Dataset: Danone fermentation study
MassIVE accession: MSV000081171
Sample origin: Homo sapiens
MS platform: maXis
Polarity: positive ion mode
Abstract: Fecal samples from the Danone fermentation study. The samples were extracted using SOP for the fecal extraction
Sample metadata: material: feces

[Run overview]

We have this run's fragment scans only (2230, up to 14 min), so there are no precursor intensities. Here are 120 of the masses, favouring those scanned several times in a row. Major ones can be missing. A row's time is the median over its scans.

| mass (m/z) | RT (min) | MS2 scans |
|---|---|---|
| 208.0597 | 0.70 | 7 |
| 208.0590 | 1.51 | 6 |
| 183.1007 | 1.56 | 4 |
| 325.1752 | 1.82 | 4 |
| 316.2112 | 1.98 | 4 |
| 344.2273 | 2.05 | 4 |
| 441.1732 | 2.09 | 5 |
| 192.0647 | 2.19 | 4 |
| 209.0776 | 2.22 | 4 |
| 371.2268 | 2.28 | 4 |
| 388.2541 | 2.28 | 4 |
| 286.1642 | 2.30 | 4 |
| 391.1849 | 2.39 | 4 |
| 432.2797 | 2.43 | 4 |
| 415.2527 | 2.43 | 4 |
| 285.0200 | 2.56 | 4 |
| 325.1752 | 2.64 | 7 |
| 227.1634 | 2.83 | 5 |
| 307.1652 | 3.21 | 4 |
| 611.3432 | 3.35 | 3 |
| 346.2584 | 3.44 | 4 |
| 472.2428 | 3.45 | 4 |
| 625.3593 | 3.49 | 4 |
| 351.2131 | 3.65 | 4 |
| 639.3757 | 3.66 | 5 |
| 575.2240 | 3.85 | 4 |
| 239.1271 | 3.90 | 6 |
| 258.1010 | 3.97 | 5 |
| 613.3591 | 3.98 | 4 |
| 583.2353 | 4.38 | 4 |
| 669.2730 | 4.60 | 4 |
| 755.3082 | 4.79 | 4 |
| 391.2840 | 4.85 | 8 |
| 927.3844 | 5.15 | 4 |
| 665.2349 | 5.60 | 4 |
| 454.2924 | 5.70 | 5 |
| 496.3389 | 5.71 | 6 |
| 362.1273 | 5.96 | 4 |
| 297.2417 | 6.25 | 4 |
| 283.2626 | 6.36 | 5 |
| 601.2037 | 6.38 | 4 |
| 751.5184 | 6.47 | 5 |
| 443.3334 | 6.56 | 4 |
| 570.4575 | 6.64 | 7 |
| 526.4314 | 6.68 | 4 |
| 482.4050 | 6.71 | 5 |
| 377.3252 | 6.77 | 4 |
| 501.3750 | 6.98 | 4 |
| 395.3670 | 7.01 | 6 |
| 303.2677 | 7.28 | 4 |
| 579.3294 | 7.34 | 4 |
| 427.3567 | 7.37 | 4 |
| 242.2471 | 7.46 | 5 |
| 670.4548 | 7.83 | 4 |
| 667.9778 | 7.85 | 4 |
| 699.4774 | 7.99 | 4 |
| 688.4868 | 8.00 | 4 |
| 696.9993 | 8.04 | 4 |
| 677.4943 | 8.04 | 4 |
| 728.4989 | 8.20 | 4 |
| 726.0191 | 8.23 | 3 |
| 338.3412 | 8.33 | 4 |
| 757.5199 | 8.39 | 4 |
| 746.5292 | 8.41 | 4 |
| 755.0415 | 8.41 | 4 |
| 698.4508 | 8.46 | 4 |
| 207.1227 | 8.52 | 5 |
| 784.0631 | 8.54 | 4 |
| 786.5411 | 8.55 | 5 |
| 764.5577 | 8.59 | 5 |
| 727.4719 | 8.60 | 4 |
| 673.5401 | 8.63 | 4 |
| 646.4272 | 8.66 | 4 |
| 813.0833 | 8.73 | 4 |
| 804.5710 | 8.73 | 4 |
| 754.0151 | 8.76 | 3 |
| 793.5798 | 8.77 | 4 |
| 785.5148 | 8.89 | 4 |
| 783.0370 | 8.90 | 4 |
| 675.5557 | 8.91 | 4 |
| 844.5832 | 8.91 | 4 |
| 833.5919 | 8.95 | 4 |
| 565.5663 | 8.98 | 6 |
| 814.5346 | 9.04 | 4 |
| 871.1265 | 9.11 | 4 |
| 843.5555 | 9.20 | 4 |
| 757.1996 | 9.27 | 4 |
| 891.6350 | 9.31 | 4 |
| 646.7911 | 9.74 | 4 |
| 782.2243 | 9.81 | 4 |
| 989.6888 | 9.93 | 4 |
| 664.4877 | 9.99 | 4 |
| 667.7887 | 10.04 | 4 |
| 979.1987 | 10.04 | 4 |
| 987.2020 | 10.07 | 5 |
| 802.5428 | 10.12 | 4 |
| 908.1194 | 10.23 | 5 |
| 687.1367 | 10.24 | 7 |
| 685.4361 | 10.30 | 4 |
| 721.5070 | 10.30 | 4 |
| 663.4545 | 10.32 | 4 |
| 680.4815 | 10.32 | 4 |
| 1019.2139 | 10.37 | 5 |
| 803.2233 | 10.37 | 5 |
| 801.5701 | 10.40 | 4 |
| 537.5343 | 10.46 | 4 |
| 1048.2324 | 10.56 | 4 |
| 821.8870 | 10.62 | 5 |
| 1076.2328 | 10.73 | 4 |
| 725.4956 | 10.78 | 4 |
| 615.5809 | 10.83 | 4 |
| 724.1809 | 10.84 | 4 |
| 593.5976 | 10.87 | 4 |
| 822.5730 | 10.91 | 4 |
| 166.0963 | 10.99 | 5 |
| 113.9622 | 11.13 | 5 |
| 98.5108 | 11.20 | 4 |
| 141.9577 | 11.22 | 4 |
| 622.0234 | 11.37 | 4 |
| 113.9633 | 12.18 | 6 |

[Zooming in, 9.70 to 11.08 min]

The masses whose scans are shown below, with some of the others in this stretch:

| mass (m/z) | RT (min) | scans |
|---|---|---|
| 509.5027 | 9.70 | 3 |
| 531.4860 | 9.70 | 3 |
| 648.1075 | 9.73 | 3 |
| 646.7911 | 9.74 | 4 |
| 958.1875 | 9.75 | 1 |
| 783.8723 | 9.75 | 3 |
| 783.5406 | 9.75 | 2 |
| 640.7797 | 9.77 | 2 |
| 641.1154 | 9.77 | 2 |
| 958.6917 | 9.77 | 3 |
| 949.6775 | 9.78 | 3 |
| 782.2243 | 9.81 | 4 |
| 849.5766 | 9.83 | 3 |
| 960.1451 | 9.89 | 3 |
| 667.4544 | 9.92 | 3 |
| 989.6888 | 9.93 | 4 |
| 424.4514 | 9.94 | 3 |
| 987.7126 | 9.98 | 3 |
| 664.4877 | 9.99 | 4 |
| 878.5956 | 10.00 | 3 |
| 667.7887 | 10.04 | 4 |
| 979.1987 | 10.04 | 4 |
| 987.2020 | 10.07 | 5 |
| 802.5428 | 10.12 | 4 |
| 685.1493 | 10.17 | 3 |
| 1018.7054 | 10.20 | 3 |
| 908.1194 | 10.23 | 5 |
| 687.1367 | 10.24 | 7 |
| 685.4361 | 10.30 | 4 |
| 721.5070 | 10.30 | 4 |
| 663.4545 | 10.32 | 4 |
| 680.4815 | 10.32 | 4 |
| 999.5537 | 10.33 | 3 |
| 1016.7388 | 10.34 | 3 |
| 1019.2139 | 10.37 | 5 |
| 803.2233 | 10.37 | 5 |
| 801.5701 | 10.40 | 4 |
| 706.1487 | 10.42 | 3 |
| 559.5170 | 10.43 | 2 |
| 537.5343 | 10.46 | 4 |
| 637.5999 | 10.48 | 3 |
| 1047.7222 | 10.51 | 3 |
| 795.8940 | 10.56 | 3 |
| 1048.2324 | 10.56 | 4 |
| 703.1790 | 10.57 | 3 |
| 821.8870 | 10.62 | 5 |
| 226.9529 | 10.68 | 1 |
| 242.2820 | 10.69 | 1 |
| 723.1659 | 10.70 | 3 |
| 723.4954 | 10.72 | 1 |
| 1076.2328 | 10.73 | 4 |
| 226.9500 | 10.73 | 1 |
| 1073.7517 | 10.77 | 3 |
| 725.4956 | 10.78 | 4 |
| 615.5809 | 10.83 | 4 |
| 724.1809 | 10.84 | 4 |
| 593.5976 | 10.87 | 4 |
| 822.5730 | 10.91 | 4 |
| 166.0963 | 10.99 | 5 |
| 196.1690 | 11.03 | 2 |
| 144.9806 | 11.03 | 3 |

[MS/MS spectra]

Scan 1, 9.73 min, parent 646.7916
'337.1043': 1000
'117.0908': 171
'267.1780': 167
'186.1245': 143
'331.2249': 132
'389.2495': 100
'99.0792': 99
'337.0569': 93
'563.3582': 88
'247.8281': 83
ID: Small ions: 117.0908 C6H13O2+.

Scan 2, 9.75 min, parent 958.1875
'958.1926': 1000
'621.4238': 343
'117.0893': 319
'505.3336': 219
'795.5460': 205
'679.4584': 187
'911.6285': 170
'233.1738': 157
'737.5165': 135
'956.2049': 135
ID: No confident match or formula.

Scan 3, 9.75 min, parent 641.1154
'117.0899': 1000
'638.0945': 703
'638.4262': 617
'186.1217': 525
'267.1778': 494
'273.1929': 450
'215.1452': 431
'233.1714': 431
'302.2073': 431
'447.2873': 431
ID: Best ion formula, uncertain: C30H25O16+. A better scan would help confirm this. Much of the strong signal is not assigned to this ion.

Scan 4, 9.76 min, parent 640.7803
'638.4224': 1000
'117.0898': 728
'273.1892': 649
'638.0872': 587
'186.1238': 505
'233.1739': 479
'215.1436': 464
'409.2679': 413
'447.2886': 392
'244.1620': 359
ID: Unknown.

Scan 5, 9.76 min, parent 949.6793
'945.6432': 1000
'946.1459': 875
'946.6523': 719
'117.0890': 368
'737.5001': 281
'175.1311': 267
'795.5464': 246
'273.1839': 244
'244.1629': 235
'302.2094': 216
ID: Unassigned.

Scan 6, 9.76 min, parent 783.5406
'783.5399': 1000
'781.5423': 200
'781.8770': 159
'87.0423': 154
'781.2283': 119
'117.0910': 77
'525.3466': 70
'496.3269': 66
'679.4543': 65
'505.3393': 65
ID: Small ions: 117.0910 C6H13O2+, 87.0423 C4H7O2+.

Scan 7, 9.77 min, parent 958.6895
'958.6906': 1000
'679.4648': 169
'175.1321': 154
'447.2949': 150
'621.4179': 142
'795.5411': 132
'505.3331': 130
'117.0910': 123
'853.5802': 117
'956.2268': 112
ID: Small ions: 117.0910 C6H13O2+.

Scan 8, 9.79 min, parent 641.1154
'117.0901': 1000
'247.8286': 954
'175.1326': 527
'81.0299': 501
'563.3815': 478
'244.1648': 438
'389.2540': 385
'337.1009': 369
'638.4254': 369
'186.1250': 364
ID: Best ion formula, uncertain: C30H25O16+. A better scan would help confirm this. Much of the strong signal is not assigned to this ion.

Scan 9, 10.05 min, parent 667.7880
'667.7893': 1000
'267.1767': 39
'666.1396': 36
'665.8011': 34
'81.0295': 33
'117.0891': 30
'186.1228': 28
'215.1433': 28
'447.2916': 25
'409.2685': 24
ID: Likely inorganic or metal-containing ion. A better scan would help confirm this. (p = 0.78)

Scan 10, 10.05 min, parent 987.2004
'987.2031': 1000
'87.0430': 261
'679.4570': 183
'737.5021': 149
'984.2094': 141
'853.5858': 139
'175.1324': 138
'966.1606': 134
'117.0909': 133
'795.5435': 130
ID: Small ions: 117.0909 C6H13O2+, 87.0430 C4H7O2+.

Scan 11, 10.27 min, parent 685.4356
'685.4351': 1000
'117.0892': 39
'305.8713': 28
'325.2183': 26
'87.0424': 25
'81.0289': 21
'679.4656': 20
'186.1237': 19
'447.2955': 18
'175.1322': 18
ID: Best ion formula, uncertain: C42H63NaO4P+. This ion alone may not settle the call.

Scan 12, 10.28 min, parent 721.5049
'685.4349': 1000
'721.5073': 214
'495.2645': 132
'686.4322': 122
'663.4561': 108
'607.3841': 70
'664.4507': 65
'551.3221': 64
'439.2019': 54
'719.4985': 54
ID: Best ion formula, uncertain: C44H70N2O4P+. This ion alone may not settle the call. Much of the strong signal is not assigned to this ion.

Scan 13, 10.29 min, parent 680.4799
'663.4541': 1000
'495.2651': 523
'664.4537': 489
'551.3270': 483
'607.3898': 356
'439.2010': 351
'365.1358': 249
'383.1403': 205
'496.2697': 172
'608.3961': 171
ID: [M+NH4]+ of C42H63O4P, probably Tris(2,4-di-tert-butylphenyl)phosphate, CC(C)(C)c1ccc(OP(=O)(Oc2ccc(C(C)(C)C)cc2C(C)(C)C)Oc2ccc(C(C)(C)C)cc2C(C)(C)C)c(C(C)(C)C)c1. (p = 0.76). Likely class: Organic phosphoric acids and derivatives.
Peak formulas, by exact mass: m/z 664.4537 C42H65O4P+•; m/z 663.4541 C42H64O4P+ loss of NH3; m/z 607.3898 C38H56O4P+ loss of C4H11N; m/z 551.3270 C34H48O4P+; m/z 495.2651 C30H40O4P+; m/z 439.2010 C26H32O4P+; m/z 383.1403 C22H24O4P+
Structure candidates for C42H63O4P [M+NH4]+, most likely first: 0.76 Tris(2,4-di-tert-butylphenyl)phosphate, CC(C)(C)c1ccc(OP(=O)(Oc2ccc(C(C)(C)C)cc2C(C)(C)C)Oc2ccc(C(C)(C)C)cc2C(C)(C)C)c(C(C)(C)C)c1; 0.24 other

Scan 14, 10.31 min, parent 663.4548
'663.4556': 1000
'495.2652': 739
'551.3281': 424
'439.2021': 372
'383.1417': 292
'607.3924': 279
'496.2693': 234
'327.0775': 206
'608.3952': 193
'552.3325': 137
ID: Comes out with scan 13, and the two masses fit one molecule, C42H63O4P, as [M+NH4]+ there and [M+H]+ here. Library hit: Tris(2,4-di-tert-butylphenyl)phosphate; C42H63O4P; [M+H]+; CC(C)(C)c1ccc(OP(=O)(Oc2ccc(C(C)(C)C)cc2C(C)(C)C)Oc2ccc(C(C)(C)C)cc2C(C)(C)C)c(C(C)(C)C)c1. (Organic acids and derivatives > Organic phosphoric acids and derivatives).
Peak formulas, by exact mass: m/z 663.4556 C42H64O4P+ precursor; m/z 608.3952 C38H57O4P+•; m/z 551.3281 C34H48O4P+; m/z 495.2652 C30H40O4P+; m/z 439.2021 C26H32O4P+

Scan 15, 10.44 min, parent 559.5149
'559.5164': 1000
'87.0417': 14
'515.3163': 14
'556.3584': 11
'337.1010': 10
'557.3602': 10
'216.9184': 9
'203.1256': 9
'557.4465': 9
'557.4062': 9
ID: Composition C34H68N2NaO2+; not identified further. This ion alone may not settle the call.

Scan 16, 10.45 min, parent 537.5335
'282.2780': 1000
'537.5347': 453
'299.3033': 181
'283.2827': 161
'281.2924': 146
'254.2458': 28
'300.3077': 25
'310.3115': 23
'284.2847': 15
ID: [M+H]+ of C34H68N2O2; a weak lead is N-[2-(hexadecanoylamino)ethyl]hexadecanamide, CCCCCCCCCCCCCCCC(=O)NCCNC(=O)CCCCCCCCCCCCCCC or something close to it. (p = 0.68). Likely class: Fatty Acyls.
Peak formulas, by exact mass: m/z 537.5347 C34H69N2O2+ precursor; m/z 299.3033 C18H39N2O+; m/z 282.2780 C18H36NO+; m/z 281.2924 C18H37N2+

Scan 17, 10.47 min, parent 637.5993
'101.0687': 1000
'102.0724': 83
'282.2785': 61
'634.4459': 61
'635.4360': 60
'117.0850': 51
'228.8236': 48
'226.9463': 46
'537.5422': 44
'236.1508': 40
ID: Likely inorganic or metal-containing ion. A better scan would help confirm this. (p = 0.78)

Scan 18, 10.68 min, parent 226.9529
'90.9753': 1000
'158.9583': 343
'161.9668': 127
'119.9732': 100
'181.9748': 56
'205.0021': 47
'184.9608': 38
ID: Likely salt cluster ion. (p = 0.80)

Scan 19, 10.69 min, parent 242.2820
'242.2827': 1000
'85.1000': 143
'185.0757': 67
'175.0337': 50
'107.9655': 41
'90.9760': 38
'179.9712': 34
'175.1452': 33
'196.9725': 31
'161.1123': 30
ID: Best ion formula, uncertain: C16H36N+. A better scan would help confirm this.

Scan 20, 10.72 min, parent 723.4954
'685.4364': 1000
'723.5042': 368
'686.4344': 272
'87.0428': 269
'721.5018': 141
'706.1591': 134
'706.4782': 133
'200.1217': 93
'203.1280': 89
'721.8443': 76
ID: Small ions: 87.0428 C4H7O2+.

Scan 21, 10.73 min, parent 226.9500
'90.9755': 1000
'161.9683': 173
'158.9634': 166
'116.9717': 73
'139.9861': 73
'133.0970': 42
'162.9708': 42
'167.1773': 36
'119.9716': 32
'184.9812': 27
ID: Likely salt cluster ion. (p = 0.80)

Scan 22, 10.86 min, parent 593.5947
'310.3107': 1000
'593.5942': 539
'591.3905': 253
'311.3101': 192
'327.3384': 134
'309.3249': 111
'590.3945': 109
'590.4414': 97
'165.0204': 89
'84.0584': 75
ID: Ion C38H77N2O2+, likely [M+H]+ of C38H76N2O2; structure open. (p = 0.74).
Peak formulas, by exact mass: m/z 593.5942 C38H77N2O2+ precursor; m/z 310.3107 C20H40NO+; m/z 309.3249 C20H41N2+
Structure candidates for C38H76N2O2 [M+H]+, most likely first: 0.43 CCCCCCCCCCCCCCCCCC(=O)NCCNC(=O)CCCCCCCCCCCCCCCCC; 0.09 CC(C)CCCCCCCCCCCCCCC(=O)NCCNC(=O)CCCCCCCCCCCCCCC(C)C; 0.48 other

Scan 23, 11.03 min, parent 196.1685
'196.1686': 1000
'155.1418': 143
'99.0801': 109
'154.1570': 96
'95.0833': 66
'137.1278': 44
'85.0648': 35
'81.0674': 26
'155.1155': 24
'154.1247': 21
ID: Composition C12H22NO+; not identified further. A better scan would help confirm this. (p = 0.96).
Peak formulas, by exact mass: m/z 196.1686 C12H22NO+ precursor; m/z 155.1418 C10H19O+ loss of C2H3N; m/z 154.1570 C10H20N+ loss of C2H2O; m/z 99.0801 C6H11O+ loss of C6H11N; m/z 85.0648 C5H9O+

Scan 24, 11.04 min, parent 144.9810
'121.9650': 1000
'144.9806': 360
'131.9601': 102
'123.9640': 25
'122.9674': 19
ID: Likely inorganic or metal-containing ion. (p = 0.80)

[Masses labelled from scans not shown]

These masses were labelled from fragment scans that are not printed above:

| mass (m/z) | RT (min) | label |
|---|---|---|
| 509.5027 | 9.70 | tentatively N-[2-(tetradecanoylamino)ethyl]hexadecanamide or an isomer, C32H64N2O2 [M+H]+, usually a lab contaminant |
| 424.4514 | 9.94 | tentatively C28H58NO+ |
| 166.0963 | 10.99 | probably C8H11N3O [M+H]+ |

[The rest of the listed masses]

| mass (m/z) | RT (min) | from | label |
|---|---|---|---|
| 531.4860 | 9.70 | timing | probably [M+Na]+ of the molecule that gives 509.5027 (C32H64N2O2), usually a lab contaminant |
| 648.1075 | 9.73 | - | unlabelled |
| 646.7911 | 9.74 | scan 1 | unlabelled |
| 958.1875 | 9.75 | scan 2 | unlabelled |
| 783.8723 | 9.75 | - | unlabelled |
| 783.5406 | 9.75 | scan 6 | unlabelled |
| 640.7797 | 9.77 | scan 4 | unlabelled |
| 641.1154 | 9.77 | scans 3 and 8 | tentatively C30H25O16+ (the spectrum may be mixed) |
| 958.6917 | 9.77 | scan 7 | unlabelled |
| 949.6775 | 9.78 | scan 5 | unlabelled |
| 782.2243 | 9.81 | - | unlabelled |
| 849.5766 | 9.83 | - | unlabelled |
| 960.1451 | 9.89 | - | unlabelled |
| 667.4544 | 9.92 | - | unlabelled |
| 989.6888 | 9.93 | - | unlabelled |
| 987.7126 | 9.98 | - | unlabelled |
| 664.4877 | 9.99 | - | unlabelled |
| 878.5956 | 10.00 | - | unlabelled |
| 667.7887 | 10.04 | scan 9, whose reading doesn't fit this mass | unlabelled |
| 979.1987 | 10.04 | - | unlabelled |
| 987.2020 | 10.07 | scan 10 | unlabelled |
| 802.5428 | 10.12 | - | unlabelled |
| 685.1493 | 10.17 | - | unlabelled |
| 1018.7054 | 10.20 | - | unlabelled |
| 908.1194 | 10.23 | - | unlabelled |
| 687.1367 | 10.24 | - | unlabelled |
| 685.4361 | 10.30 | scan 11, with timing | probably [M+Na]+ of the molecule that gives 663.4545 (putatively Tris(2,4-di-tert-butylphenyl)phosphate), usually a lab contaminant |
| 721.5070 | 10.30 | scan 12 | tentatively C44H70N2O4P+ (the spectrum may be mixed) |
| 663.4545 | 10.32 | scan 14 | putatively Tris(2,4-di-tert-butylphenyl)phosphate, C42H63O4P [M+H]+, usually a lab contaminant |
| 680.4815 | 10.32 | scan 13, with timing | probably [M+NH4]+ of the molecule that gives 663.4545 (putatively Tris(2,4-di-tert-butylphenyl)phosphate), usually a lab contaminant |
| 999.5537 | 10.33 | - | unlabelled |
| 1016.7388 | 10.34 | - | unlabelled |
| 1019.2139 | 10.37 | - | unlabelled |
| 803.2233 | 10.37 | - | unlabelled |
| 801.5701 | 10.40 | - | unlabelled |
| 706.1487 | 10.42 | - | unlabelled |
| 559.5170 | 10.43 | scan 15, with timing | probably [M+Na]+ of the molecule that gives 537.5343 (tentatively N-[2-(hexadecanoylamino)ethyl]hexadecanamide or an isomer), usually a lab contaminant |
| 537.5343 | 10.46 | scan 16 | tentatively N-[2-(hexadecanoylamino)ethyl]hexadecanamide or an isomer, C34H68N2O2 [M+H]+, usually a lab contaminant |
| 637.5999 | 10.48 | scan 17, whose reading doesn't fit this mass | unlabelled |
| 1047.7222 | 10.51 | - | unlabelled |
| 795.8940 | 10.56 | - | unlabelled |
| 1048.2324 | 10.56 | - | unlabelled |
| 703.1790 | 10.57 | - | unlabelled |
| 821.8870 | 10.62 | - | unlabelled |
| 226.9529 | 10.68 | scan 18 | probably a salt cluster ion |
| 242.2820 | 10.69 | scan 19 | tentatively C16H36N+ |
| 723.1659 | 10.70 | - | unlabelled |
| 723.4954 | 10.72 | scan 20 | unlabelled |
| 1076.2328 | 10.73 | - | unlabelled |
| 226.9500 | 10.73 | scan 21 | probably a salt cluster ion |
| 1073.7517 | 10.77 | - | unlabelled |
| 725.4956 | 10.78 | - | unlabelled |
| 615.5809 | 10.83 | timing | probably [M+Na]+ of the molecule that gives 593.5976 (C38H76N2O2) |
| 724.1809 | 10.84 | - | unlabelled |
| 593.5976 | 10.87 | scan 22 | probably C38H76N2O2 [M+H]+ |
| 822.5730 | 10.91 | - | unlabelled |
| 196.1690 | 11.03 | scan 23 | probably C12H22NO+ |
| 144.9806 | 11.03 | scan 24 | probably an inorganic or metal-containing ion |

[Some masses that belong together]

- At 9.70 min, 2 masses probably come from one molecule, tentatively N-[2-(tetradecanoylamino)ethyl]hexadecanamide or an isomer (C32H64N2O2), usually a lab contaminant: 509.5027 [M+H]+ and 531.4860 [M+Na]+.
- At 10.32 min, 3 masses probably come from one molecule, putatively Tris(2,4-di-tert-butylphenyl)phosphate (C42H63O4P), usually a lab contaminant: 663.4545 [M+H]+, 685.4361 [M+Na]+ and 680.4815 [M+NH4]+.
- At 10.46 min, 2 masses probably come from one molecule, tentatively N-[2-(hexadecanoylamino)ethyl]hexadecanamide or an isomer (C34H68N2O2), usually a lab contaminant: 537.5343 [M+H]+ and 559.5170 [M+Na]+.
- At 10.87 min, 2 masses probably come from one molecule, C38H76N2O2: 593.5976 [M+H]+ and 615.5809 [M+Na]+.